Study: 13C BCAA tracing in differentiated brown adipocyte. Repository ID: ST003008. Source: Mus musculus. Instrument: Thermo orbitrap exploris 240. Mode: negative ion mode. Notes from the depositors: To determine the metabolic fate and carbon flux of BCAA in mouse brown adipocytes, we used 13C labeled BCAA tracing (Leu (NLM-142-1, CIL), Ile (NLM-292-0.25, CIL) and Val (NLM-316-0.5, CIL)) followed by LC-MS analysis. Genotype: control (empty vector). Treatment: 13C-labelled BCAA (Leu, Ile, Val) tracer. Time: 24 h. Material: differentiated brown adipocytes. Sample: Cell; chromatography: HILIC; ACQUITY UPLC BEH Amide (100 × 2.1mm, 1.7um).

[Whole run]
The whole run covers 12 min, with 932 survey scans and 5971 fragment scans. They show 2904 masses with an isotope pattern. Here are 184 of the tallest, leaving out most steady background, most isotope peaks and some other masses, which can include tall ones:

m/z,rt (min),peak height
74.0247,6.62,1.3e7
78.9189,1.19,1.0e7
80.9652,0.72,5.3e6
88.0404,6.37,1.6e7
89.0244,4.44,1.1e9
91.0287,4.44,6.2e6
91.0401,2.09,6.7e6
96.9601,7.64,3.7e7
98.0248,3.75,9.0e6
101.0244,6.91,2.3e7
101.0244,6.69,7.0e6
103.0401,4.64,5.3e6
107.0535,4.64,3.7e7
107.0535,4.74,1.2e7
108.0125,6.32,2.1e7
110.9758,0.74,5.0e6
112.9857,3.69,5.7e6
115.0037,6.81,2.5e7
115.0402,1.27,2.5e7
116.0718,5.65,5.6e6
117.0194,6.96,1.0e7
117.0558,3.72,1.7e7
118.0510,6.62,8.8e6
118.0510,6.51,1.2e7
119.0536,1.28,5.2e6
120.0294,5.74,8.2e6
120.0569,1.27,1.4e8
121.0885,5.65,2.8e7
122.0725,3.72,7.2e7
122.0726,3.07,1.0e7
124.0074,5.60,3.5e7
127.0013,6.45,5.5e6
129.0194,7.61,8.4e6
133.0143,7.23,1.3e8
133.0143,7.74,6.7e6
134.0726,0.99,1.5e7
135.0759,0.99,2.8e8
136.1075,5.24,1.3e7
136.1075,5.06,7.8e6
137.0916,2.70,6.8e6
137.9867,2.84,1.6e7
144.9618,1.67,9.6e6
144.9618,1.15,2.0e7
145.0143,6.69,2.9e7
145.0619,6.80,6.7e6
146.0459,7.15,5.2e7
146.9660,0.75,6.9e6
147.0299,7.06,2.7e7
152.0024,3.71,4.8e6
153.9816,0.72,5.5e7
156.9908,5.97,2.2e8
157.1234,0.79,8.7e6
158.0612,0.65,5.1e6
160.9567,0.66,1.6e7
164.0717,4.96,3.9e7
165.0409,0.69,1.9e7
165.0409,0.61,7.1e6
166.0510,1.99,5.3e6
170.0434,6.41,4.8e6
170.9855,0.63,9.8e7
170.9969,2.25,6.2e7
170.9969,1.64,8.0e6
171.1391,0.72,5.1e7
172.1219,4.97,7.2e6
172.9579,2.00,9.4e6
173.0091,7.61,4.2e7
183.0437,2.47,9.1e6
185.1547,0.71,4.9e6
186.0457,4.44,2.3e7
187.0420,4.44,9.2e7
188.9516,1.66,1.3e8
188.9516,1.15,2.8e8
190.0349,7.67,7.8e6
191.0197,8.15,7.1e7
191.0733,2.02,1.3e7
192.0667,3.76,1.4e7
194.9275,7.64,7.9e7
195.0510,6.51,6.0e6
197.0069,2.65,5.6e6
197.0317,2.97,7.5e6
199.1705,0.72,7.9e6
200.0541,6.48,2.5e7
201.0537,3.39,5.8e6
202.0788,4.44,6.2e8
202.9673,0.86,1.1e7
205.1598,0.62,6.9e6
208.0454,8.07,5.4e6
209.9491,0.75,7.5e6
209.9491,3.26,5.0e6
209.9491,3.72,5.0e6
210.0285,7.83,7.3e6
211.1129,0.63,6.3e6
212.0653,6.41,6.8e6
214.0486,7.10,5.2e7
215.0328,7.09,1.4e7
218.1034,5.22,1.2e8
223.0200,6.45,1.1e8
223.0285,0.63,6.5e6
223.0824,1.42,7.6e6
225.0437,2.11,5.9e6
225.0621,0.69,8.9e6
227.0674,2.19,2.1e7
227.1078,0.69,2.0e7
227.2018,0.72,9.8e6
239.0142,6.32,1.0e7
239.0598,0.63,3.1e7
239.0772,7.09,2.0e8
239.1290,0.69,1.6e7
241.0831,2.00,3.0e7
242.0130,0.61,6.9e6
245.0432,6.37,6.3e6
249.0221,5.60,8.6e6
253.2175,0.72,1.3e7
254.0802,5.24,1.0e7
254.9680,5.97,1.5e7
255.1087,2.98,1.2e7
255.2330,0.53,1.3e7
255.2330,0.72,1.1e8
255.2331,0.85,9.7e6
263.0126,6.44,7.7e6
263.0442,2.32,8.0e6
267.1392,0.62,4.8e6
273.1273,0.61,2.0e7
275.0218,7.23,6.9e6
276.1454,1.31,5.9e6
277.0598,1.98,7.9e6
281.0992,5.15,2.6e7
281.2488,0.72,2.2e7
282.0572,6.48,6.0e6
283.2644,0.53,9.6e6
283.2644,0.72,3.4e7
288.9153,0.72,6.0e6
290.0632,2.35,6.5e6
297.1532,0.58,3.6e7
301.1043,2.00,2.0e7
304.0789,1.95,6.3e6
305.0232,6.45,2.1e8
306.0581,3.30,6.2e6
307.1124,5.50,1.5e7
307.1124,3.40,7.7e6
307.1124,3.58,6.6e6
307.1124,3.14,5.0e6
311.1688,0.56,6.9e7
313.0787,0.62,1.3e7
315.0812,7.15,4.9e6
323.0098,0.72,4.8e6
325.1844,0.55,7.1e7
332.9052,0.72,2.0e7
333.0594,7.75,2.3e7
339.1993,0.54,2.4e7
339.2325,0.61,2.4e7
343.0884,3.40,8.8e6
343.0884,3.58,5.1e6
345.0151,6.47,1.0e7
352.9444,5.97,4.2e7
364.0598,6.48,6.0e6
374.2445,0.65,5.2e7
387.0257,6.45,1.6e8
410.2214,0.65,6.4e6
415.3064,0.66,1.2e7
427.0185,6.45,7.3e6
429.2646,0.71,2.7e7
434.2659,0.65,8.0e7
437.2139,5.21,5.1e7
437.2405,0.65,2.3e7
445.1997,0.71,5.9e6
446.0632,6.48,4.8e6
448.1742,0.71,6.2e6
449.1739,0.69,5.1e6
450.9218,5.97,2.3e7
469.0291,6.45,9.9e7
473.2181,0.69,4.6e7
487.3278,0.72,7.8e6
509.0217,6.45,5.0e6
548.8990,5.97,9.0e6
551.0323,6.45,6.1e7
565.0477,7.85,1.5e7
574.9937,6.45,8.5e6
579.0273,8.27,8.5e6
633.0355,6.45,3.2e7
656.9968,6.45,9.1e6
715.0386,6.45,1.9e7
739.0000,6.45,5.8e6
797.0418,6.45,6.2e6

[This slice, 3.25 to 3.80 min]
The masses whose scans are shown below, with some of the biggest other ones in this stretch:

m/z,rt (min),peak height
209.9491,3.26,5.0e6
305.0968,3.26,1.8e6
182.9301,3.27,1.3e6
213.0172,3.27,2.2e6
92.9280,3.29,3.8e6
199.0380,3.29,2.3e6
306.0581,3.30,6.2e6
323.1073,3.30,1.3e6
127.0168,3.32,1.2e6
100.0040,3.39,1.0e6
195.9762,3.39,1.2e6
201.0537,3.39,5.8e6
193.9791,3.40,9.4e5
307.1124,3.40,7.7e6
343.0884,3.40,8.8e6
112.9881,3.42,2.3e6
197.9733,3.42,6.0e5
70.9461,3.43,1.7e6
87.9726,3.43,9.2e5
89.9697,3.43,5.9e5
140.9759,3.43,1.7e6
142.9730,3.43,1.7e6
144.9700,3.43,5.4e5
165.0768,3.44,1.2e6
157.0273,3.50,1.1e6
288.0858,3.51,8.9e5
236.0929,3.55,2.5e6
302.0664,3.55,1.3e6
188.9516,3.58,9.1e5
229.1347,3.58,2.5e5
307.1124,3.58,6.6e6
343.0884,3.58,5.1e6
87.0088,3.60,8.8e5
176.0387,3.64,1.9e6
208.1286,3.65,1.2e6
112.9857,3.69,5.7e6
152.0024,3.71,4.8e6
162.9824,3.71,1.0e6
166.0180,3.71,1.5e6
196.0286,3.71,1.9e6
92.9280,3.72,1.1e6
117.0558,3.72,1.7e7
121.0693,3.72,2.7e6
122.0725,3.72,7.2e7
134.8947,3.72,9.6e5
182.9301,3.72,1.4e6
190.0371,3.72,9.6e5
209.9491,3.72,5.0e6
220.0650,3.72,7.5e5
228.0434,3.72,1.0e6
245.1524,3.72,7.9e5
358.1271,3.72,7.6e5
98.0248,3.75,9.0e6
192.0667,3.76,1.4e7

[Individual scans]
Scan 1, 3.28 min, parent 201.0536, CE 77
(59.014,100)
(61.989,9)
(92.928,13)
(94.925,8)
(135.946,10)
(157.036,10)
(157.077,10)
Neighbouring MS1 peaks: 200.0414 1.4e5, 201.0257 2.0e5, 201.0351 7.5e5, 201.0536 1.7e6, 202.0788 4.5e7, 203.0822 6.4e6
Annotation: Ion formula probably C6H14ClO5-. This ion alone may not settle the call. (p = 0.53).
Peak formulas, by exact mass:
59.014: C2H3O2-

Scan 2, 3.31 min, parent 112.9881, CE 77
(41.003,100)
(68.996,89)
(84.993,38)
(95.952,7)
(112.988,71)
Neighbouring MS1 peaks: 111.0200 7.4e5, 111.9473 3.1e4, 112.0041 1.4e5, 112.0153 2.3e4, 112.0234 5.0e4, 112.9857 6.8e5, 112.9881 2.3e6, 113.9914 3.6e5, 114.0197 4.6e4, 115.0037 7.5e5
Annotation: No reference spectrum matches. Formula: undetermined. Neutral losses: CO to 84.993. Small ions: 41.003 C2HO-.

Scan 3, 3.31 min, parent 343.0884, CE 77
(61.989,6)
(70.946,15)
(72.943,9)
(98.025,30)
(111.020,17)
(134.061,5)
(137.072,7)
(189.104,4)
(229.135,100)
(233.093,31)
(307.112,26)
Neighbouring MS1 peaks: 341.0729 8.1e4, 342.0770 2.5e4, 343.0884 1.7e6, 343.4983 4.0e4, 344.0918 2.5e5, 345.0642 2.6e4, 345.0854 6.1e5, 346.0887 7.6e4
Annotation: Likely benzylpenilloic acid, CC1(C)SC(CNC(=O)Cc2ccccc2)NC1C(=O)O (C15H20N2O3S, [M+Cl]-). This ion alone may not settle the call. (p = 0.71).
Peak formulas, by exact mass:
98.025: C4H4NO2-
111.020: C4H3N2O2-
134.061: C8H8NO- from *NC(=O)Cc1ccccc1
137.072: C7H9N2O-
189.104: C11H13N2O-
229.135: C14H17N2O-
233.093: C12H13N2O3-
307.112: C15H19N2O3S- (HCl lost)

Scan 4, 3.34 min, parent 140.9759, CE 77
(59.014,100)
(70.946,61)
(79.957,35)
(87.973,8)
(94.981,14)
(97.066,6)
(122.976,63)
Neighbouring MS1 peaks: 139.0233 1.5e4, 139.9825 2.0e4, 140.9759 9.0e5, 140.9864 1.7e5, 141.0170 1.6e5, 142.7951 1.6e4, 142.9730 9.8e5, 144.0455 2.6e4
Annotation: Reads as inorganic or metal-containing ion. (p = 0.80)

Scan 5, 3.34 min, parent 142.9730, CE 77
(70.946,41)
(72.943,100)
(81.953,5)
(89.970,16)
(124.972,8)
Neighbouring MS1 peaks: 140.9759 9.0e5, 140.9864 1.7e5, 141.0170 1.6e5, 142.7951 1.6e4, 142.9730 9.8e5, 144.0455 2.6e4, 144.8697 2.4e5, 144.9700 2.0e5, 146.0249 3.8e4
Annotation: Reads as inorganic or metal-containing ion. (p = 0.80)

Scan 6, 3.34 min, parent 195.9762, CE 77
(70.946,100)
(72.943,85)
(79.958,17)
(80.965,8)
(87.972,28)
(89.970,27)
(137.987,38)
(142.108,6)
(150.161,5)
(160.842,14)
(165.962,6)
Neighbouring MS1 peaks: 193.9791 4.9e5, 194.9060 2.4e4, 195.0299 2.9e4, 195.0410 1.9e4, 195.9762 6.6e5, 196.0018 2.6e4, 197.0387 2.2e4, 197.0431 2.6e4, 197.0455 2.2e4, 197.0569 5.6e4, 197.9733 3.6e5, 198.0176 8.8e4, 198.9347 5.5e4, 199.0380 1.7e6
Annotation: Reads as inorganic or metal-containing ion. (p = 0.80)

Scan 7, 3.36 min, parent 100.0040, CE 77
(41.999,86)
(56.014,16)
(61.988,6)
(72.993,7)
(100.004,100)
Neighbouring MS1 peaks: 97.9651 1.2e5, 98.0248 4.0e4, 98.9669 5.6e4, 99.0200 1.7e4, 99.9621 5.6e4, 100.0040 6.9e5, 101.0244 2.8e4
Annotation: Ion formula C3H2NO3-; adduct and structure open. (p = 1.00).
Peak formulas, by exact mass:
41.999: CNO- (C2H2O2 lost)
56.014: C2H2NO- (CO2 lost)
72.993: C2HO3- (HCN lost)
100.004: precursor

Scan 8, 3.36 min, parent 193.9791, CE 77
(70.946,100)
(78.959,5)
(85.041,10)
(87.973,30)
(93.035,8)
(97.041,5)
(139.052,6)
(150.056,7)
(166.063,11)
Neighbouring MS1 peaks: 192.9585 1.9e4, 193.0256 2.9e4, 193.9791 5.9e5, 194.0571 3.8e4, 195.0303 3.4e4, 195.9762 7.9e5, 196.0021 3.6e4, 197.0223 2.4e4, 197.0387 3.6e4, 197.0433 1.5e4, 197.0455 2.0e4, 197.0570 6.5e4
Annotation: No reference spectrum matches. Formula: undetermined.

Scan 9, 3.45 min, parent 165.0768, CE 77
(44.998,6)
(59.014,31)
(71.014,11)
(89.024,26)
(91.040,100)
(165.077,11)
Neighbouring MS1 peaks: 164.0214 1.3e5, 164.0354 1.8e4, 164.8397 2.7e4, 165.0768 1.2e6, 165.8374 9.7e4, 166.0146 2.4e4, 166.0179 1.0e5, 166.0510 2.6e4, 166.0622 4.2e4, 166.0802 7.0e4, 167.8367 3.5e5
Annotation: Ion formula C6H13O5-; adduct and structure open. (p = 1.00).
Peak formulas, by exact mass:
44.998: CHO2-
59.014: C2H3O2-
71.014: C3H3O2-
89.024: C3H5O3- (C3H8O2 lost)
91.040: C3H7O3- (C3H6O2 lost)
165.077: precursor

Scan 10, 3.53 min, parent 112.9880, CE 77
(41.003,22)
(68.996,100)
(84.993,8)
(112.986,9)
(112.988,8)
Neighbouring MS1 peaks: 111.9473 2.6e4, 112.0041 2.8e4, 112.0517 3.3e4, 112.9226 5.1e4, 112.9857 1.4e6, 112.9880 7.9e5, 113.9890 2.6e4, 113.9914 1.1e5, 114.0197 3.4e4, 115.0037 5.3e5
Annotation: C4HO4-; most likely C4H2O4 as [M-H]-. No structure assigned.

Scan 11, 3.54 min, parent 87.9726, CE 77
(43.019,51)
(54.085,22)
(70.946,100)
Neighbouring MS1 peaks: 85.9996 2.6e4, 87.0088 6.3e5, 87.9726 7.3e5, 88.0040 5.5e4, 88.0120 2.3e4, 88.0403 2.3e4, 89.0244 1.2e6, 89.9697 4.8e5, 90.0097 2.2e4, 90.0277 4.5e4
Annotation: Reads as inorganic or metal-containing ion. A better scan would help confirm this. (p = 0.78)

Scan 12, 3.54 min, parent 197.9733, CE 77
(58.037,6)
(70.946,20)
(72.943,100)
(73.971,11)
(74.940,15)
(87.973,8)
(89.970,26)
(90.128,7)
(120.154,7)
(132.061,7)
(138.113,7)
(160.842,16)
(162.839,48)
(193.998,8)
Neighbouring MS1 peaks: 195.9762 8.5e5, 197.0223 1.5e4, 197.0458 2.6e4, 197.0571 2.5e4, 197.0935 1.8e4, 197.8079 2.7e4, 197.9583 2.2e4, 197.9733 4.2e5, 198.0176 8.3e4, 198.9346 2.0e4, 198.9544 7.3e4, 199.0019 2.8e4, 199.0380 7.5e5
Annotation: Reads as inorganic or metal-containing ion. (p = 0.80)

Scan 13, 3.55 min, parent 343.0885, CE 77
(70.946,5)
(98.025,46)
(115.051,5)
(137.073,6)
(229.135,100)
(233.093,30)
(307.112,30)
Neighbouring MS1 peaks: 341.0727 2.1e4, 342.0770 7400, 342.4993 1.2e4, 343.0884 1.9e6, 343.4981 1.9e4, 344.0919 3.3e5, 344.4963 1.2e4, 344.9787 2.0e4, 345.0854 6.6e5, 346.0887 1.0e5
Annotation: Likely benzylpenilloic acid, CC1(C)SC(CNC(=O)Cc2ccccc2)NC1C(=O)O (C15H20N2O3S, [M+Cl]-). This ion alone may not settle the call. (p = 0.73).
Peak formulas, by exact mass:
98.025: C4H4NO2-
115.051: C4H7N2O2-
137.073: C7H9N2O-
229.135: C14H17N2O-
233.093: C12H13N2O3-
307.112: C15H19N2O3S- (HCl lost)

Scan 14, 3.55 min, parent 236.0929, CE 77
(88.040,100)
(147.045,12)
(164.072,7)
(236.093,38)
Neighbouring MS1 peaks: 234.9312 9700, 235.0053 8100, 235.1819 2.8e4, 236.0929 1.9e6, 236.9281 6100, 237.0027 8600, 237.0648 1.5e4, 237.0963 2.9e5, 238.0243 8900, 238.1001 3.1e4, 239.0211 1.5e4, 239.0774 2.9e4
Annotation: C12H15NO4, seen as [M-H]-. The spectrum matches N-lactoyl-phenylalanine, c1(CC(N=C(O)C(C)O)C(=O)O)ccccc1 (MSI level 2). Compound class: Carboxylic acids and derivatives.
Peak formulas, by exact mass:
88.040: C3H6NO2-
147.045: C9H7O2- from *C(Cc1ccccc1)C(=O)O
164.072: C9H10NO2- (C3H4O2 lost)
236.093: precursor

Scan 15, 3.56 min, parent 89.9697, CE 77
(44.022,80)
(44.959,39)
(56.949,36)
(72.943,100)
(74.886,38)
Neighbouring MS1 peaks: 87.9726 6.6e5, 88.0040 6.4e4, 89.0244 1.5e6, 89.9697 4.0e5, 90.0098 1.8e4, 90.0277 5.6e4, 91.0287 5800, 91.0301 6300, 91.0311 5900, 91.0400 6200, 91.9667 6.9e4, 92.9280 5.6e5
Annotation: Reads as inorganic or metal-containing ion. (p = 0.65)

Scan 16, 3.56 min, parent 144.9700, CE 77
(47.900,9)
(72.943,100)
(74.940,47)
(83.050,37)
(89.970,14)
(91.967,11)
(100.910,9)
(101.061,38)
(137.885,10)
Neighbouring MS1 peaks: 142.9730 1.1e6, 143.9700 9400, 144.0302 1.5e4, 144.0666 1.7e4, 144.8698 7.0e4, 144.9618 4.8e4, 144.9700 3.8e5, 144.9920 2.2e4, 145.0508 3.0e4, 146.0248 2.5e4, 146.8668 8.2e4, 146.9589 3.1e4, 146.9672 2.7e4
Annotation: Reads as inorganic or metal-containing ion. (p = 0.80)

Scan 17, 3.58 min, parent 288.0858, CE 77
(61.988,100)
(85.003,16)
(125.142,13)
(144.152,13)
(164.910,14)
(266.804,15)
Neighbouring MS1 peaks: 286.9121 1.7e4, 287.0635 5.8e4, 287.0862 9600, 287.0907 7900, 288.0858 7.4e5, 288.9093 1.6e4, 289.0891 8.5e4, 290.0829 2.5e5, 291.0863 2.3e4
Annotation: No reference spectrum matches. Formula candidates: C9H19ClNO7-, score 0.23.

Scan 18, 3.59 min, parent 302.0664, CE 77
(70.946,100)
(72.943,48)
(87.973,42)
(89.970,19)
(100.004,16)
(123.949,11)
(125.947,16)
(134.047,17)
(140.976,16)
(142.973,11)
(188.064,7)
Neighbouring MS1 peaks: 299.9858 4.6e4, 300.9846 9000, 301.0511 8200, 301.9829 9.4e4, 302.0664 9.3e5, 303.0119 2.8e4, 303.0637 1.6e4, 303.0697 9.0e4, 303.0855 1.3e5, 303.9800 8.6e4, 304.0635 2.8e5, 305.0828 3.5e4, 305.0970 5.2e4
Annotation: Reads as inorganic or metal-containing ion. (p = 0.80)

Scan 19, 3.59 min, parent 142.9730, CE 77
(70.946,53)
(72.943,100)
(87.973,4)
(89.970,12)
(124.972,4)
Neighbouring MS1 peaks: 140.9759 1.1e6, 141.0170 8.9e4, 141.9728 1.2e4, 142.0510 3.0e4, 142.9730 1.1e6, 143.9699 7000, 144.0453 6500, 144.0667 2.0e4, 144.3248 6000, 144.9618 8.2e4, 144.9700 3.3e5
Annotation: Reads as inorganic or metal-containing ion. (p = 0.80)

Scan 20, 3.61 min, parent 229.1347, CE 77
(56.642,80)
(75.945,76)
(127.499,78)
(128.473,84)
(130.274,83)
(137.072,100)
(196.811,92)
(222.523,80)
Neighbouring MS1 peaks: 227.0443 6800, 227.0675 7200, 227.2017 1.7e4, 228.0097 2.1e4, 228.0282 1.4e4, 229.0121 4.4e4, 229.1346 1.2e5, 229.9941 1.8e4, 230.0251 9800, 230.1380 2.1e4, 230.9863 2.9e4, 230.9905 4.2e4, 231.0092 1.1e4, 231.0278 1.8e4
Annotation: Comes out with scan 13, whose fragments include this mass, so it may be a piece formed before the scan. From this scan alone: Ion formula probably C14H17N2O-. Much of the strong signal is not assigned to this ion.

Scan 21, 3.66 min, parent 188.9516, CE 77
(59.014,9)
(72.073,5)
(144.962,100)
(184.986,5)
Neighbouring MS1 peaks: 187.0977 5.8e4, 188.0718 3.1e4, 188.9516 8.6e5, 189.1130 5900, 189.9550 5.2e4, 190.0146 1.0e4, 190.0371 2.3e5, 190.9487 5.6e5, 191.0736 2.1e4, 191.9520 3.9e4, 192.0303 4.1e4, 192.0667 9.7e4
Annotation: C7H3Cl2O2-; most likely C7H4Cl2O2 as [M-H]-. No structure assigned. (p = 0.99). Class: Benzene and substituted derivatives.
Peak formulas, by exact mass:
144.962: C6H3Cl2- (CO2 lost)
Structure candidates for C7H4Cl2O2 [M-H]-, most likely first:
2,4-Dichlorobenzoic acid, O=C(O)c1ccc(Cl)cc1Cl, p=0.41
2,5-dichlorobenzoic acid, O=C(O)c1cc(Cl)ccc1Cl, p=0.13
3,4-dichlorobenzoic acid, O=C(O)c1ccc(Cl)c(Cl)c1, p=0.12
not listed, p=0.34

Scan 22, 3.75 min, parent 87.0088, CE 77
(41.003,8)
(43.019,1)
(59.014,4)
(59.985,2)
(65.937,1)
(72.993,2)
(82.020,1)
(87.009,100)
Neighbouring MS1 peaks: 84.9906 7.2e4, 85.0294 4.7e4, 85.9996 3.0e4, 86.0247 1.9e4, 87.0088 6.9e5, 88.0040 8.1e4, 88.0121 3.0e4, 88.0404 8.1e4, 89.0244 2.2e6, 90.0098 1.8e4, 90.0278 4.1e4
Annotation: Ion formula C3H3O3-; adduct and structure open. (p = 1.00).
Peak formulas, by exact mass:
41.003: C2HO- (CH2O2 lost)
43.019: C2H3O- (CO2 lost)
59.014: C2H3O2- (CO lost)
72.993: C2HO3- (CH2 lost)
87.009: precursor

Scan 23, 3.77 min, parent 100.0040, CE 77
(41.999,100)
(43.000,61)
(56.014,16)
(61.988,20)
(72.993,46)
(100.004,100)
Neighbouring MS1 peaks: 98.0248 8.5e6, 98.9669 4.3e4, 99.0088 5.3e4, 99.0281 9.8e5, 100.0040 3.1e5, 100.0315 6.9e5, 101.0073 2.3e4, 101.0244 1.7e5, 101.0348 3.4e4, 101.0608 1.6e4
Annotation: Ion formula C3H2NO3-; adduct and structure open. (p = 0.99).
Peak formulas, by exact mass:
41.999: CNO- (C2H2O2 lost)
56.014: C2H2NO- (CO2 lost)
72.993: C2HO3- (HCN lost)
100.004: precursor

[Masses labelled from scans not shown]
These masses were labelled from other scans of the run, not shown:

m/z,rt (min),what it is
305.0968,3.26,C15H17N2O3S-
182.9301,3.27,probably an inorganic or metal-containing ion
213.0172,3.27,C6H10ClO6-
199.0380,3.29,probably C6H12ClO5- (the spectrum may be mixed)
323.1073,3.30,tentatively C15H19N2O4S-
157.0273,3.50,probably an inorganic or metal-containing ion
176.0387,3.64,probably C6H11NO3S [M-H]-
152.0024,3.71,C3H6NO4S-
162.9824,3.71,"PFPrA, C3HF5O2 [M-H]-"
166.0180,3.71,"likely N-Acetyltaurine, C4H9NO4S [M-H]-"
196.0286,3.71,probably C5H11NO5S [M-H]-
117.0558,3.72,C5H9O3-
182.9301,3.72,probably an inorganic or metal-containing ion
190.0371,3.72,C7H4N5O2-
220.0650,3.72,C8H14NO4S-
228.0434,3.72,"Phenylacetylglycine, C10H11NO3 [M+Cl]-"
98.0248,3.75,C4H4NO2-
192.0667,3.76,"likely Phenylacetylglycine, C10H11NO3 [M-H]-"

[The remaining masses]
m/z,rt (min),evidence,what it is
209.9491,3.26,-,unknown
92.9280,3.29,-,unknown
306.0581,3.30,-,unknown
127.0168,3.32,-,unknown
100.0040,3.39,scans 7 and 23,C3H2NO3-
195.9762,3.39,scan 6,probably an inorganic or metal-containing ion
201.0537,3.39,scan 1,tentatively C6H14ClO5-
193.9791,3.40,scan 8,unknown
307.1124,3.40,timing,probably [M-H]- of the molecule that gives 343.0884 (likely benzylpenilloic acid)
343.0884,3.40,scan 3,"likely benzylpenilloic acid, C15H20N2O3S [M+Cl]-"
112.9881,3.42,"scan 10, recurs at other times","probably C4H2O4 [M-H]- (perhaps background, or a peak's tail)"
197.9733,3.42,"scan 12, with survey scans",probably an isotope peak of 195.9762
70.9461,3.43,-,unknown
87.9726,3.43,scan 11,probably an inorganic or metal-containing ion
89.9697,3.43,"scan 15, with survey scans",probably an isotope peak of 87.9726
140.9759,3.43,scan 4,probably an inorganic or metal-containing ion
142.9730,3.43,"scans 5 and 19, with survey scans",probably an isotope peak of 140.9759
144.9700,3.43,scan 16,probably an inorganic or metal-containing ion
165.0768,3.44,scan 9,C6H13O5-
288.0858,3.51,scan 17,unknown
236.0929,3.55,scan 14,"putatively N-lactoyl-phenylalanine, C12H15NO4 [M-H]-"
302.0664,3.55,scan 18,probably an inorganic or metal-containing ion
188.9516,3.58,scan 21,probably C7H4Cl2O2 [M-H]-
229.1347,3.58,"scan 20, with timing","C14H17N2O-, probably an in-source fragment of the molecule that gives 343.0884 (likely benzylpenilloic acid)"
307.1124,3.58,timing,probably [M-H]- of the molecule that gives 343.0884 (likely benzylpenilloic acid)
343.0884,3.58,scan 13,"likely benzylpenilloic acid, C15H20N2O3S [M+Cl]-"
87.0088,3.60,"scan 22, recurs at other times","C3H3O3- (perhaps background, or a peak's tail)"
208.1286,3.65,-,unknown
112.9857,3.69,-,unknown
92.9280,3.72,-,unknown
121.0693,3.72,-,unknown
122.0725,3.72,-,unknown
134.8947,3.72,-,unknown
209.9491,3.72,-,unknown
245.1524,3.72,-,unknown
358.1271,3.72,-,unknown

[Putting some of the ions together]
- At 3.40 min, 2 masses probably come from one molecule, likely benzylpenilloic acid (C15H20N2O3S): 343.0884 [M+Cl]- and 307.1124 [M-H]-.
- At 3.58 min, 3 masses probably come from one molecule, likely benzylpenilloic acid (C15H20N2O3S): 343.0884 [M+Cl]-, 307.1124 [M-H]- and 229.1347 fragment.